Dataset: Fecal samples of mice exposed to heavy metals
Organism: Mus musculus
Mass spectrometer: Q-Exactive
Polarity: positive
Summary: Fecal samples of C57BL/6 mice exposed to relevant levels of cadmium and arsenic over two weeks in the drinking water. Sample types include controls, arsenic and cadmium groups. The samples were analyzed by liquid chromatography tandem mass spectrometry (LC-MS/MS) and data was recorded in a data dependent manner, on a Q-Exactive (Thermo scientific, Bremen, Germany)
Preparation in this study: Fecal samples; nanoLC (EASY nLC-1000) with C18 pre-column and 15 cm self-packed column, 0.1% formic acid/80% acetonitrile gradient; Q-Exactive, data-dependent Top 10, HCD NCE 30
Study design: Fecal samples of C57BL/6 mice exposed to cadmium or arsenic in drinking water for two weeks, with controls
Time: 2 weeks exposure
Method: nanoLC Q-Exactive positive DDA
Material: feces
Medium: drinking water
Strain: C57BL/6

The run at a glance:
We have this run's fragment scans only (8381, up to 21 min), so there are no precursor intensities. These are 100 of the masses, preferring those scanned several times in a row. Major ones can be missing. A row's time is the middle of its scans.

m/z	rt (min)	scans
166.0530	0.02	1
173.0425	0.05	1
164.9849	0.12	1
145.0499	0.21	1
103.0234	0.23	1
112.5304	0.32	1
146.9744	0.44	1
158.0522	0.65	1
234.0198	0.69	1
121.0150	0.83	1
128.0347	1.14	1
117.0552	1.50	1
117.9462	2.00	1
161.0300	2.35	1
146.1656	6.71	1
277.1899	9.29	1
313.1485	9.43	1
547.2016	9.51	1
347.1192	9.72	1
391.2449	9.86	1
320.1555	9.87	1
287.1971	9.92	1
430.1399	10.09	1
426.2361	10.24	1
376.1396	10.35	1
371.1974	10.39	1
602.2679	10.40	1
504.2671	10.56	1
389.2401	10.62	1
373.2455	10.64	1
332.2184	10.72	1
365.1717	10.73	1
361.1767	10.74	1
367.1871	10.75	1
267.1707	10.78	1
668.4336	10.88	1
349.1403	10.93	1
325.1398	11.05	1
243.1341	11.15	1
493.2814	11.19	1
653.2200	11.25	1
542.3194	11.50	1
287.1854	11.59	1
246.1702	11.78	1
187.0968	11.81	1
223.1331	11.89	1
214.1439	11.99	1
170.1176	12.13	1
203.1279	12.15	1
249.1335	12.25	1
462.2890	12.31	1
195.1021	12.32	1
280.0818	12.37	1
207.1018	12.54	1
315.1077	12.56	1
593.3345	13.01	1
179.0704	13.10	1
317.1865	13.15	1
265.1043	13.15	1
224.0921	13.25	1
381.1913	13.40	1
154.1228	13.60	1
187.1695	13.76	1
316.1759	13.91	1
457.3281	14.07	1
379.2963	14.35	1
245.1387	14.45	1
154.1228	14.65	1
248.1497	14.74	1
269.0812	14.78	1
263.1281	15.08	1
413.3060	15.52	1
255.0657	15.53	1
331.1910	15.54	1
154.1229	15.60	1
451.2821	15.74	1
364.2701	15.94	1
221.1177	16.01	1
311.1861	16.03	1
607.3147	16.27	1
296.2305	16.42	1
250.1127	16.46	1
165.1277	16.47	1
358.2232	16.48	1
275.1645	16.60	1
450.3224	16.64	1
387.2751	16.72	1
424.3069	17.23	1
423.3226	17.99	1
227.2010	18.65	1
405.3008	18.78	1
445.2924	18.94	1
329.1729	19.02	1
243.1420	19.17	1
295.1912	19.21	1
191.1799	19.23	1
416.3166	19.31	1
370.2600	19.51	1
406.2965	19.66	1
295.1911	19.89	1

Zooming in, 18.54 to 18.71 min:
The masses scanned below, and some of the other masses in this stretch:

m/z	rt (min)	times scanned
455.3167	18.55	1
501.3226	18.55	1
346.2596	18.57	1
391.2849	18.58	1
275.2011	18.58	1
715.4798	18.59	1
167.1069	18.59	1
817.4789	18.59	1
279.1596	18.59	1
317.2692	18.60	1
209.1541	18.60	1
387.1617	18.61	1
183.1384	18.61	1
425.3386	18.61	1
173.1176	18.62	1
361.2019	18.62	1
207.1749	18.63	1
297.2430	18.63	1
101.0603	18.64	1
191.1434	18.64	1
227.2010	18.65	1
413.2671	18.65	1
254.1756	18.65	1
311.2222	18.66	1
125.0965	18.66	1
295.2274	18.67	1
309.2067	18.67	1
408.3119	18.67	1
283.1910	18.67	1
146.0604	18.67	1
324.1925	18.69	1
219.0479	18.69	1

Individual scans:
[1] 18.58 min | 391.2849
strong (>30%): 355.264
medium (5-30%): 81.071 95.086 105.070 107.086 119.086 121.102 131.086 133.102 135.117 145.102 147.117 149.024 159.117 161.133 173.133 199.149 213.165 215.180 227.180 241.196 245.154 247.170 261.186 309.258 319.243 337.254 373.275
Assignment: C24H39O4+; most likely C24H38O4 as [M+H]+. No structure assigned. (p = 0.79).
Assigned peaks:
  81.071 C6H9+
  95.086 C7H11+
  105.070 C8H9+
  107.086 C8H11+
  119.086 C9H11+
  121.102 C9H13+
  131.086 C10H11+
  133.102 C10H13+
  135.117 C10H15+
  145.102 C11H13+
  147.117 C11H15+
  149.024 C8H5O3+
  159.117 C12H15+
  161.133 C12H17+
  173.133 C13H17+
  199.149 C15H19+
  213.165 C16H21+
  215.180 C16H23+
  227.180 C17H23+
  241.196 C18H25+
  245.154 C16H21O2+
  247.170 C16H23O2+
  261.186 C17H25O2+
  309.258 C23H33+
  319.243 C24H31+
  337.254 C24H33O+
  355.264 C24H35O2+
  373.275 C24H37O3+
Ranked candidates for C24H38O4 [M+H]+:
  CC(CCC(=O)O)C1CCC2C3CC(=O)C4CC(O)CCC4(C)C3CCC12C, p=9%
  3beta,7beta-Dihydroxychol-5-en-24-oic Acid, CC(CCC(=O)O)C1CCC2C3C(O)C=C4CC(O)CCC4(C)C3CCC12C, p=5%
  other, p=86%

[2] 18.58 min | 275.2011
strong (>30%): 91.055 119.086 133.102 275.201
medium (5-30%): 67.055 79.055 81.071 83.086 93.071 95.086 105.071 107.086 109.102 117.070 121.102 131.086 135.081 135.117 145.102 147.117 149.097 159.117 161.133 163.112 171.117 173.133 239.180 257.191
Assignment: The ion is C18H27O2+. (p = 1.00). Likely class: Fatty Acyls.
Assigned peaks:
  67.055 C5H7+
  79.055 C6H7+
  81.071 C6H9+
  83.086 C6H11+
  91.055 C7H7+
  93.071 C7H9+
  95.086 C7H11+
  105.071 C8H9+
  107.086 C8H11+
  109.102 C8H13+
  117.070 C9H9+
  119.086 C9H11+
  121.102 C9H13+
  131.086 C10H11+
  133.102 C10H13+
  135.081 C9H11O+
  135.117 C10H15+
  145.102 C11H13+
  147.117 C11H15+
  149.097 C10H13O+
  159.117 C12H15+
  161.133 C12H17+
  163.112 C11H15O+
  171.117 C13H15+
  173.133 C13H17+
  239.180 C18H23+
  257.191 C18H25O+
  275.201 C18H27O2+ (precursor)

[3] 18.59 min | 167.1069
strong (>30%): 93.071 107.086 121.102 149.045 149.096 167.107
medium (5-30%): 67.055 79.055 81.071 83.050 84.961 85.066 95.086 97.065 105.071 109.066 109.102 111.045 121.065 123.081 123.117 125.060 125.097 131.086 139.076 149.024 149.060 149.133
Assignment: The ion is C10H15O2+. (p = 1.00).
Assigned peaks:
  67.055 C5H7+
  79.055 C6H7+
  81.071 C6H9+
  83.050 C5H7O+
  85.066 C5H9O+
  93.071 C7H9+
  95.086 C7H11+
  97.065 C6H9O+
  105.071 C8H9+
  107.086 C8H11+
  109.066 C7H9O+
  109.102 C8H13+
  111.045 C6H7O2+
  121.065 C8H9O+
  121.102 C9H13+
  123.081 C8H11O+
  123.117 C9H15+
  125.060 C7H9O2+
  125.097 C8H13O+
  131.086 C10H11+
  139.076 C8H11O2+
  149.096 C10H13O+
  167.107 C10H15O2+ (precursor)

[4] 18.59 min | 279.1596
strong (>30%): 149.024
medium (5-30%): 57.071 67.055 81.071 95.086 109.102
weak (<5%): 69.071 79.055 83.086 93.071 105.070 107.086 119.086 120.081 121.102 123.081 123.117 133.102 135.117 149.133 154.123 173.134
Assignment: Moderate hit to Dibutyl phthalate, CCCCOC(=O)c1ccccc1C(=O)OCCCC; C16H22O4 as [M+H]+. The formula is firmer than the structure.
Assigned peaks:
  67.055 C5H7+
  69.071 C5H9+
  81.071 C6H9+
  93.071 C7H9+
  95.086 C7H11+
  109.102 C8H13+
  119.086 C9H11+
  121.102 C9H13+
  123.081 C8H11O+
  123.117 C9H15+
  133.102 C10H13+
  135.117 C10H15+
  149.024 C8H5O3+

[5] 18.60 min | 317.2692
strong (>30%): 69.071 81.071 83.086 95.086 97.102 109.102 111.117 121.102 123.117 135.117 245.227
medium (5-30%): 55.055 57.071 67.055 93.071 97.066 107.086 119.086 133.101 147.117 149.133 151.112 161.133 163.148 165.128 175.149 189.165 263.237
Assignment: C18H37O4+; most likely C18H36O4 as [M+H]+. No structure assigned. (p = 0.98).
Assigned peaks:
  55.055 C4H7+
  57.071 C4H9+
  67.055 C5H7+
  69.071 C5H9+
  81.071 C6H9+
  83.086 C6H11+
  93.071 C7H9+
  95.086 C7H11+
  97.066 C6H9O+
  97.102 C7H13+
  107.086 C8H11+
  109.102 C8H13+
  111.117 C8H15+
  119.086 C9H11+
  121.102 C9H13+
  123.117 C9H15+
  133.101 C10H13+
  135.117 C10H15+
  147.117 C11H15+
  149.133 C11H17+
  151.112 C10H15O+
  161.133 C12H17+
  163.148 C12H19+
  165.128 C11H17O+
  245.227 C18H29+
  263.237 C18H31O+

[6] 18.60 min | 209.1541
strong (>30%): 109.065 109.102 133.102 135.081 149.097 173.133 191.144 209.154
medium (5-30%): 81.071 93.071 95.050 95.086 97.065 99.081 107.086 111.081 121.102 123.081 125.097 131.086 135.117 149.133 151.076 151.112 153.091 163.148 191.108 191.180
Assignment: The ion is C13H21O2+. (p = 1.00).
Assigned peaks:
  81.071 C6H9+
  93.071 C7H9+
  95.050 C6H7O+
  95.086 C7H11+
  97.065 C6H9O+
  99.081 C6H11O+
  107.086 C8H11+
  109.065 C7H9O+
  109.102 C8H13+
  111.081 C7H11O+
  121.102 C9H13+
  123.081 C8H11O+
  125.097 C8H13O+
  131.086 C10H11+
  133.102 C10H13+
  135.081 C9H11O+
  135.117 C10H15+
  149.097 C10H13O+
  149.133 C11H17+
  151.076 C9H11O2+
  151.112 C10H15O+
  153.091 C9H13O2+
  163.148 C12H19+
  173.133 C13H17+
  191.144 C13H19O+
  209.154 C13H21O2+ (precursor)

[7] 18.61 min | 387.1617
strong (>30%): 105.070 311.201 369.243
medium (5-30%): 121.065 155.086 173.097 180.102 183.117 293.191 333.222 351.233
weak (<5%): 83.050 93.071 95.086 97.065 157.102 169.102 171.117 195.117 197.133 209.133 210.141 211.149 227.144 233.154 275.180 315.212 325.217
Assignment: By mass alone: 155.086 C12H11+, 121.065 C8H9O+, 105.070 C8H9+. Formula: undetermined. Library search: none.

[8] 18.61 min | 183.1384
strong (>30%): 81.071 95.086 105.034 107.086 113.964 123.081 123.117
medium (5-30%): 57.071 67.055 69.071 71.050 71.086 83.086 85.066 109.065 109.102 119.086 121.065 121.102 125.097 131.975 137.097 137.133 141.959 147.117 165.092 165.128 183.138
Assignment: C11H19O2+; most likely C11H18O2 as [M+H]+. No structure assigned. (p = 0.95).
Assigned peaks:
  57.071 C4H9+
  67.055 C5H7+
  69.071 C5H9+
  71.050 C4H7O+
  71.086 C5H11+
  81.071 C6H9+
  83.086 C6H11+
  85.066 C5H9O+
  95.086 C7H11+
  107.086 C8H11+
  109.065 C7H9O+
  109.102 C8H13+
  119.086 C9H11+
  121.065 C8H9O+
  121.102 C9H13+
  123.081 C8H11O+
  123.117 C9H15+
  125.097 C8H13O+
  137.097 C9H13O+
  137.133 C10H17+
  147.117 C11H15+
  165.128 C11H17O+
  183.138 C11H19O2+ (precursor)

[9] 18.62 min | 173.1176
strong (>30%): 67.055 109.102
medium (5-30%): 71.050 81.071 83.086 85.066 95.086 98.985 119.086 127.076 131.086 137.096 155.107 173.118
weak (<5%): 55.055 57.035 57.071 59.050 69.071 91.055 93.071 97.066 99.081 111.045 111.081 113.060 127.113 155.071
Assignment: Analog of FA 9:2; mass difference +18.0106, +H2O. Ion formula C9H17O3+. Probably water added: a hydrated form, or a less dehydrated ion of the same compound; the site is not known. The formula is firmer than the structure.
Assigned peaks:
  55.055 C4H7+
  57.035 C3H5O+
  57.071 C4H9+
  59.050 C3H7O+
  67.055 C5H7+
  69.071 C5H9+
  71.050 C4H7O+
  81.071 C6H9+
  83.086 C6H11+
  85.066 C5H9O+
  91.055 C7H7+
  93.071 C7H9+
  95.086 C7H11+
  97.066 C6H9O+
  99.081 C6H11O+
  109.102 C8H13+
  111.081 C7H11O+
  113.060 C6H9O2+
  119.086 C9H11+
  127.076 C7H11O2+
  127.113 C8H15O+
  137.096 C9H13O+
  155.107 C9H15O2+
  173.118 C9H17O3+ (precursor)

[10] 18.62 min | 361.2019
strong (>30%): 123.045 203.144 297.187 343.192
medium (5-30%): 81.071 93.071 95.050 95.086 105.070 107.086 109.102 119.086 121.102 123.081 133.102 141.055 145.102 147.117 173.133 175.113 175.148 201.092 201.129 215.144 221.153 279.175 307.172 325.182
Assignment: The ion is C21H29O5+. (p = 1.00). Likely class: Prenol lipids.
Assigned peaks:
  81.071 C6H9+
  93.071 C7H9+
  95.050 C6H7O+
  95.086 C7H11+
  105.070 C8H9+
  107.086 C8H11+
  109.102 C8H13+
  119.086 C9H11+
  121.102 C9H13+
  123.045 C7H7O2+
  123.081 C8H11O+
  133.102 C10H13+
  141.055 C7H9O3+
  145.102 C11H13+
  147.117 C11H15+
  173.133 C13H17+
  175.113 C12H15O+
  175.148 C13H19+
  201.092 C13H13O2+
  201.129 C14H17O+
  203.144 C14H19O+
  215.144 C15H19O+
  279.175 C20H23O+
  297.187 C20H25O2+
  307.172 C21H23O2+
  325.182 C21H25O3+
  343.192 C21H27O4+

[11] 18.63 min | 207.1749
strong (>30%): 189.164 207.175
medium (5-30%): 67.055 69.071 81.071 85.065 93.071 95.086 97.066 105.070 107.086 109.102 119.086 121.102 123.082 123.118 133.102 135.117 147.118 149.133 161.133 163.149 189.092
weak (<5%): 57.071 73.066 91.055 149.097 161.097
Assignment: The ion is C14H23O+. (p = 1.00).
Assigned peaks:
  57.071 C4H9+
  67.055 C5H7+
  69.071 C5H9+
  73.066 C4H9O+
  81.071 C6H9+
  85.065 C5H9O+
  91.055 C7H7+
  93.071 C7H9+
  95.086 C7H11+
  97.066 C6H9O+
  105.070 C8H9+
  107.086 C8H11+
  109.102 C8H13+
  119.086 C9H11+
  121.102 C9H13+
  123.082 C8H11O+
  123.118 C9H15+
  133.102 C10H13+
  135.117 C10H15+
  147.118 C11H15+
  149.097 C10H13O+
  149.133 C11H17+
  161.133 C12H17+
  163.149 C12H19+
  189.164 C14H21+
  207.175 C14H23O+ (precursor)

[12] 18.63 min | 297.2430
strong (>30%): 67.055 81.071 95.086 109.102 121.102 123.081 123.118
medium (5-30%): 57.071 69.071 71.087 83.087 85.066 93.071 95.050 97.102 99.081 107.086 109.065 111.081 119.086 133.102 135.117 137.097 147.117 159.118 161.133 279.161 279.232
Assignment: The ion is C18H33O3+. (p = 0.99).
Assigned peaks:
  57.071 C4H9+
  67.055 C5H7+
  69.071 C5H9+
  71.087 C5H11+
  81.071 C6H9+
  83.087 C6H11+
  85.066 C5H9O+
  93.071 C7H9+
  95.050 C6H7O+
  95.086 C7H11+
  97.102 C7H13+
  99.081 C6H11O+
  107.086 C8H11+
  109.065 C7H9O+
  109.102 C8H13+
  111.081 C7H11O+
  119.086 C9H11+
  121.102 C9H13+
  123.081 C8H11O+
  123.118 C9H15+
  133.102 C10H13+
  135.117 C10H15+
  137.097 C9H13O+
  147.117 C11H15+
  159.118 C12H15+
  161.133 C12H17+

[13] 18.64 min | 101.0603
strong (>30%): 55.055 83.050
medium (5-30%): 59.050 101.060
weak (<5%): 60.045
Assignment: C5H9O2+; most likely C5H8O2 as [M+H]+. No structure assigned. (p = 1.00). Likely class: Lactones.
Assigned peaks:
  55.055 C4H7+
  59.050 C3H7O+
  83.050 C5H7O+
  101.060 C5H9O2+ (precursor)
Ranked candidates for C5H8O2 [M+H]+:
  Gamma-Valerolactone, CC1CCC(=O)O1, p=27%
  4-ethyloxetan-2-one, CCC1CC(=O)O1, p=4%
  5-valerolactone, O=C1CCCCO1, p=4%
  pent-2-enoic acid, CCC=CC(=O)O, p=4%
  other, p=61%

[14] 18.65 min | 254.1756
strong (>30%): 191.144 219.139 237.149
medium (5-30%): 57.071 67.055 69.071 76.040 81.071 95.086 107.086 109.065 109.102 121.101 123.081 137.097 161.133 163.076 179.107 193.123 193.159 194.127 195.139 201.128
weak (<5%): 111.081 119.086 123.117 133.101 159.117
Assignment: The ion is C14H24NO3+. (p = 1.00).
Assigned peaks:
  57.071 C4H9+
  67.055 C5H7+
  69.071 C5H9+
  81.071 C6H9+
  95.086 C7H11+
  107.086 C8H11+
  109.065 C7H9O+
  109.102 C8H13+
  111.081 C7H11O+
  119.086 C9H11+
  121.101 C9H13+
  123.081 C8H11O+
  123.117 C9H15+
  133.101 C10H13+
  137.097 C9H13O+
  159.117 C12H15+
  161.133 C12H17+
  179.107 C11H15O2+
  191.144 C13H19O+
  193.123 C12H17O2+
  193.159 C13H21O+
  195.139 C12H19O2+
  201.128 C14H17O+
  219.139 C14H19O2+
  237.149 C14H21O3+

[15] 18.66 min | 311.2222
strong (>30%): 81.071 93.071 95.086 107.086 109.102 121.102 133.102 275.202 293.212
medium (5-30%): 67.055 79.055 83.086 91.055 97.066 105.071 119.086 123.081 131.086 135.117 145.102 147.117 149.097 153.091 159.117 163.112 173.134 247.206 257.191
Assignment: The ion is C18H31O4+. (p = 1.00). Likely class: Fatty Acyls.
Assigned peaks:
  67.055 C5H7+
  79.055 C6H7+
  81.071 C6H9+
  83.086 C6H11+
  91.055 C7H7+
  93.071 C7H9+
  95.086 C7H11+
  97.066 C6H9O+
  105.071 C8H9+
  107.086 C8H11+
  109.102 C8H13+
  119.086 C9H11+
  121.102 C9H13+
  123.081 C8H11O+
  131.086 C10H11+
  133.102 C10H13+
  135.117 C10H15+
  145.102 C11H13+
  147.117 C11H15+
  149.097 C10H13O+
  153.091 C9H13O2+
  159.117 C12H15+
  163.112 C11H15O+
  247.206 C17H27O+
  257.191 C18H25O+
  275.202 C18H27O2+
  293.212 C18H29O3+

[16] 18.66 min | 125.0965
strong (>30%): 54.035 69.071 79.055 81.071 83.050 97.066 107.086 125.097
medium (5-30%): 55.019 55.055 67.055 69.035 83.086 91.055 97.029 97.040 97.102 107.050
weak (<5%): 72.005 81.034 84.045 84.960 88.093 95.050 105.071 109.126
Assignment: The ion is C8H13O+. (p = 0.99).
Assigned peaks:
  55.019 C3H3O+
  55.055 C4H7+
  67.055 C5H7+
  69.035 C4H5O+
  69.071 C5H9+
  79.055 C6H7+
  81.034 C5H5O+
  81.071 C6H9+
  83.050 C5H7O+
  83.086 C6H11+
  91.055 C7H7+
  95.050 C6H7O+
  97.066 C6H9O+
  97.102 C7H13+
  107.086 C8H11+
  125.097 C8H13O+ (precursor)

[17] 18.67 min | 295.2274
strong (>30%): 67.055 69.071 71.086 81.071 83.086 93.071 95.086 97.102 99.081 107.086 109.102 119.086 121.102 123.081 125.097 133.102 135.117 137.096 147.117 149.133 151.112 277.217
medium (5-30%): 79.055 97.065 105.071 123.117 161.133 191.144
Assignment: The ion is C18H31O3+. (p = 1.00).
Assigned peaks:
  67.055 C5H7+
  69.071 C5H9+
  71.086 C5H11+
  79.055 C6H7+
  81.071 C6H9+
  83.086 C6H11+
  93.071 C7H9+
  95.086 C7H11+
  97.065 C6H9O+
  97.102 C7H13+
  99.081 C6H11O+
  105.071 C8H9+
  107.086 C8H11+
  109.102 C8H13+
  119.086 C9H11+
  121.102 C9H13+
  123.081 C8H11O+
  123.117 C9H15+
  125.097 C8H13O+
  133.102 C10H13+
  135.117 C10H15+
  137.096 C9H13O+
  147.117 C11H15+
  149.133 C11H17+
  151.112 C10H15O+
  161.133 C12H17+
  191.144 C13H19O+
  277.217 C18H29O2+

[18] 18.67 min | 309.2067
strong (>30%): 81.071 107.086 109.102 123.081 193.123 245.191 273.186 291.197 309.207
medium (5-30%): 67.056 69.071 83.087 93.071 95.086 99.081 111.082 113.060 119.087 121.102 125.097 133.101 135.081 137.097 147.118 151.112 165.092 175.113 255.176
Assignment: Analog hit: FA 18:2;O3 | [M+H-2H2O]+ | delta +15.9949 | +O. Ion formula C18H29O4+. The scaffold is a hypothesis.
Assigned peaks:
  67.056 C5H7+
  69.071 C5H9+
  81.071 C6H9+
  83.087 C6H11+
  93.071 C7H9+
  95.086 C7H11+
  99.081 C6H11O+
  107.086 C8H11+
  109.102 C8H13+
  111.082 C7H11O+
  113.060 C6H9O2+
  119.087 C9H11+
  121.102 C9H13+
  123.081 C8H11O+
  125.097 C8H13O+
  133.101 C10H13+
  135.081 C9H11O+
  137.097 C9H13O+
  147.118 C11H15+
  151.112 C10H15O+
  165.092 C10H13O2+
  175.113 C12H15O+
  245.191 C17H25O+
  255.176 C18H23O+
  273.186 C18H25O2+
  291.197 C18H27O3+
  309.207 C18H29O4+ (precursor)

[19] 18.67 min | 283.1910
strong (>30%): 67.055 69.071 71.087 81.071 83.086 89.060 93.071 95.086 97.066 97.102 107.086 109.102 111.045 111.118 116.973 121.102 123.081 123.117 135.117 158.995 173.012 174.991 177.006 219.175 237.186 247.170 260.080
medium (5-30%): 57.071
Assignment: C16H27O4+; most likely C16H26O4 as [M+H]+. No structure assigned. (p = 0.90).
Assigned peaks:
  57.071 C4H9+
  67.055 C5H7+
  69.071 C5H9+
  71.087 C5H11+
  81.071 C6H9+
  83.086 C6H11+
  93.071 C7H9+
  95.086 C7H11+
  97.066 C6H9O+
  97.102 C7H13+
  107.086 C8H11+
  109.102 C8H13+
  111.045 C6H7O2+
  111.118 C8H15+
  121.102 C9H13+
  123.081 C8H11O+
  123.117 C9H15+
  135.117 C10H15+
  219.175 C15H23O+
  237.186 C15H25O2+
  247.170 C16H23O2+

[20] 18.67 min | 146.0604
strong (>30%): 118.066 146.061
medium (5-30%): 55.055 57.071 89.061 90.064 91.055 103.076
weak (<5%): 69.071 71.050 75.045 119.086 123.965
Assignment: The ion is C9H8NO+. (p = 0.93).
Assigned peaks:
  91.055 C7H7+
  118.066 C8H8N+
  146.061 C9H8NO+ (precursor)

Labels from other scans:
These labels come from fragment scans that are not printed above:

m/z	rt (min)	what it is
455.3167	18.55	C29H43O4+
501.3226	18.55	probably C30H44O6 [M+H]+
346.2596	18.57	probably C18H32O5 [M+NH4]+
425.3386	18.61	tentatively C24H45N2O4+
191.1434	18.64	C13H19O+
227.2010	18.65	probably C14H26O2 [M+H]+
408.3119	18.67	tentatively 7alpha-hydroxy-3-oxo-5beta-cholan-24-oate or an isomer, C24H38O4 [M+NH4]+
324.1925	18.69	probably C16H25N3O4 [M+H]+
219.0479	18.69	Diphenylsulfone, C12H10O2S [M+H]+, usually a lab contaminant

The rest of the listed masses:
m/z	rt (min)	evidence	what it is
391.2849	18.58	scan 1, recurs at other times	probably C24H38O4 [M+H]+ (perhaps background, or a peak's tail)
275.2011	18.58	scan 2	C18H27O2+
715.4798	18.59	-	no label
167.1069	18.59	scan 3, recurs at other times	C10H15O2+ (perhaps background, or a peak's tail)
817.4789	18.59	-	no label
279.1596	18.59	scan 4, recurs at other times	tentatively Dibutyl phthalate or an isomer, C16H22O4 [M+H]+, usually a lab contaminant (perhaps background, or a peak's tail)
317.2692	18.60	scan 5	probably C18H36O4 [M+H]+
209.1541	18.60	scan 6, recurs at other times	C13H21O2+ (perhaps background, or a peak's tail)
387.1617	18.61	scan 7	no label
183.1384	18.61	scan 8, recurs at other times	probably C11H18O2 [M+H]+ (perhaps background, or a peak's tail)
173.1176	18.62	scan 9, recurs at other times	C9H17O3+ (perhaps background, or a peak's tail)
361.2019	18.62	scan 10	C21H29O5+
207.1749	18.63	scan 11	C14H23O+
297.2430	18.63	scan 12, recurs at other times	C18H33O3+ (perhaps background, or a peak's tail)
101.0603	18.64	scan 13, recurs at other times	probably C5H8O2 [M+H]+ (perhaps background, or a peak's tail)
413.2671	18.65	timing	probably [M+Na]+ of the molecule that gives 408.3119 (tentatively 7alpha-hydroxy-3-oxo-5beta-cholan-24-oate or an isomer)
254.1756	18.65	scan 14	C14H24NO3+
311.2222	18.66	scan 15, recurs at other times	C18H31O4+ (perhaps background, or a peak's tail)
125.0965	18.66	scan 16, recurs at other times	C8H13O+ (perhaps background, or a peak's tail)
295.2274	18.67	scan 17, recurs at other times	C18H31O3+ (perhaps background, or a peak's tail)
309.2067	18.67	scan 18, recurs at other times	C18H29O4+ (perhaps background, or a peak's tail)
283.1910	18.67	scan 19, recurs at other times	probably C16H26O4 [M+H]+ (perhaps background, or a peak's tail)
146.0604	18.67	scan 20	C9H8NO+

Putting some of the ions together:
- At 18.67 min, 2 masses probably come from one molecule, tentatively 7alpha-hydroxy-3-oxo-5beta-cholan-24-oate or an isomer (C24H38O4): 408.3119 [M+NH4]+ and 413.2671 [M+Na]+.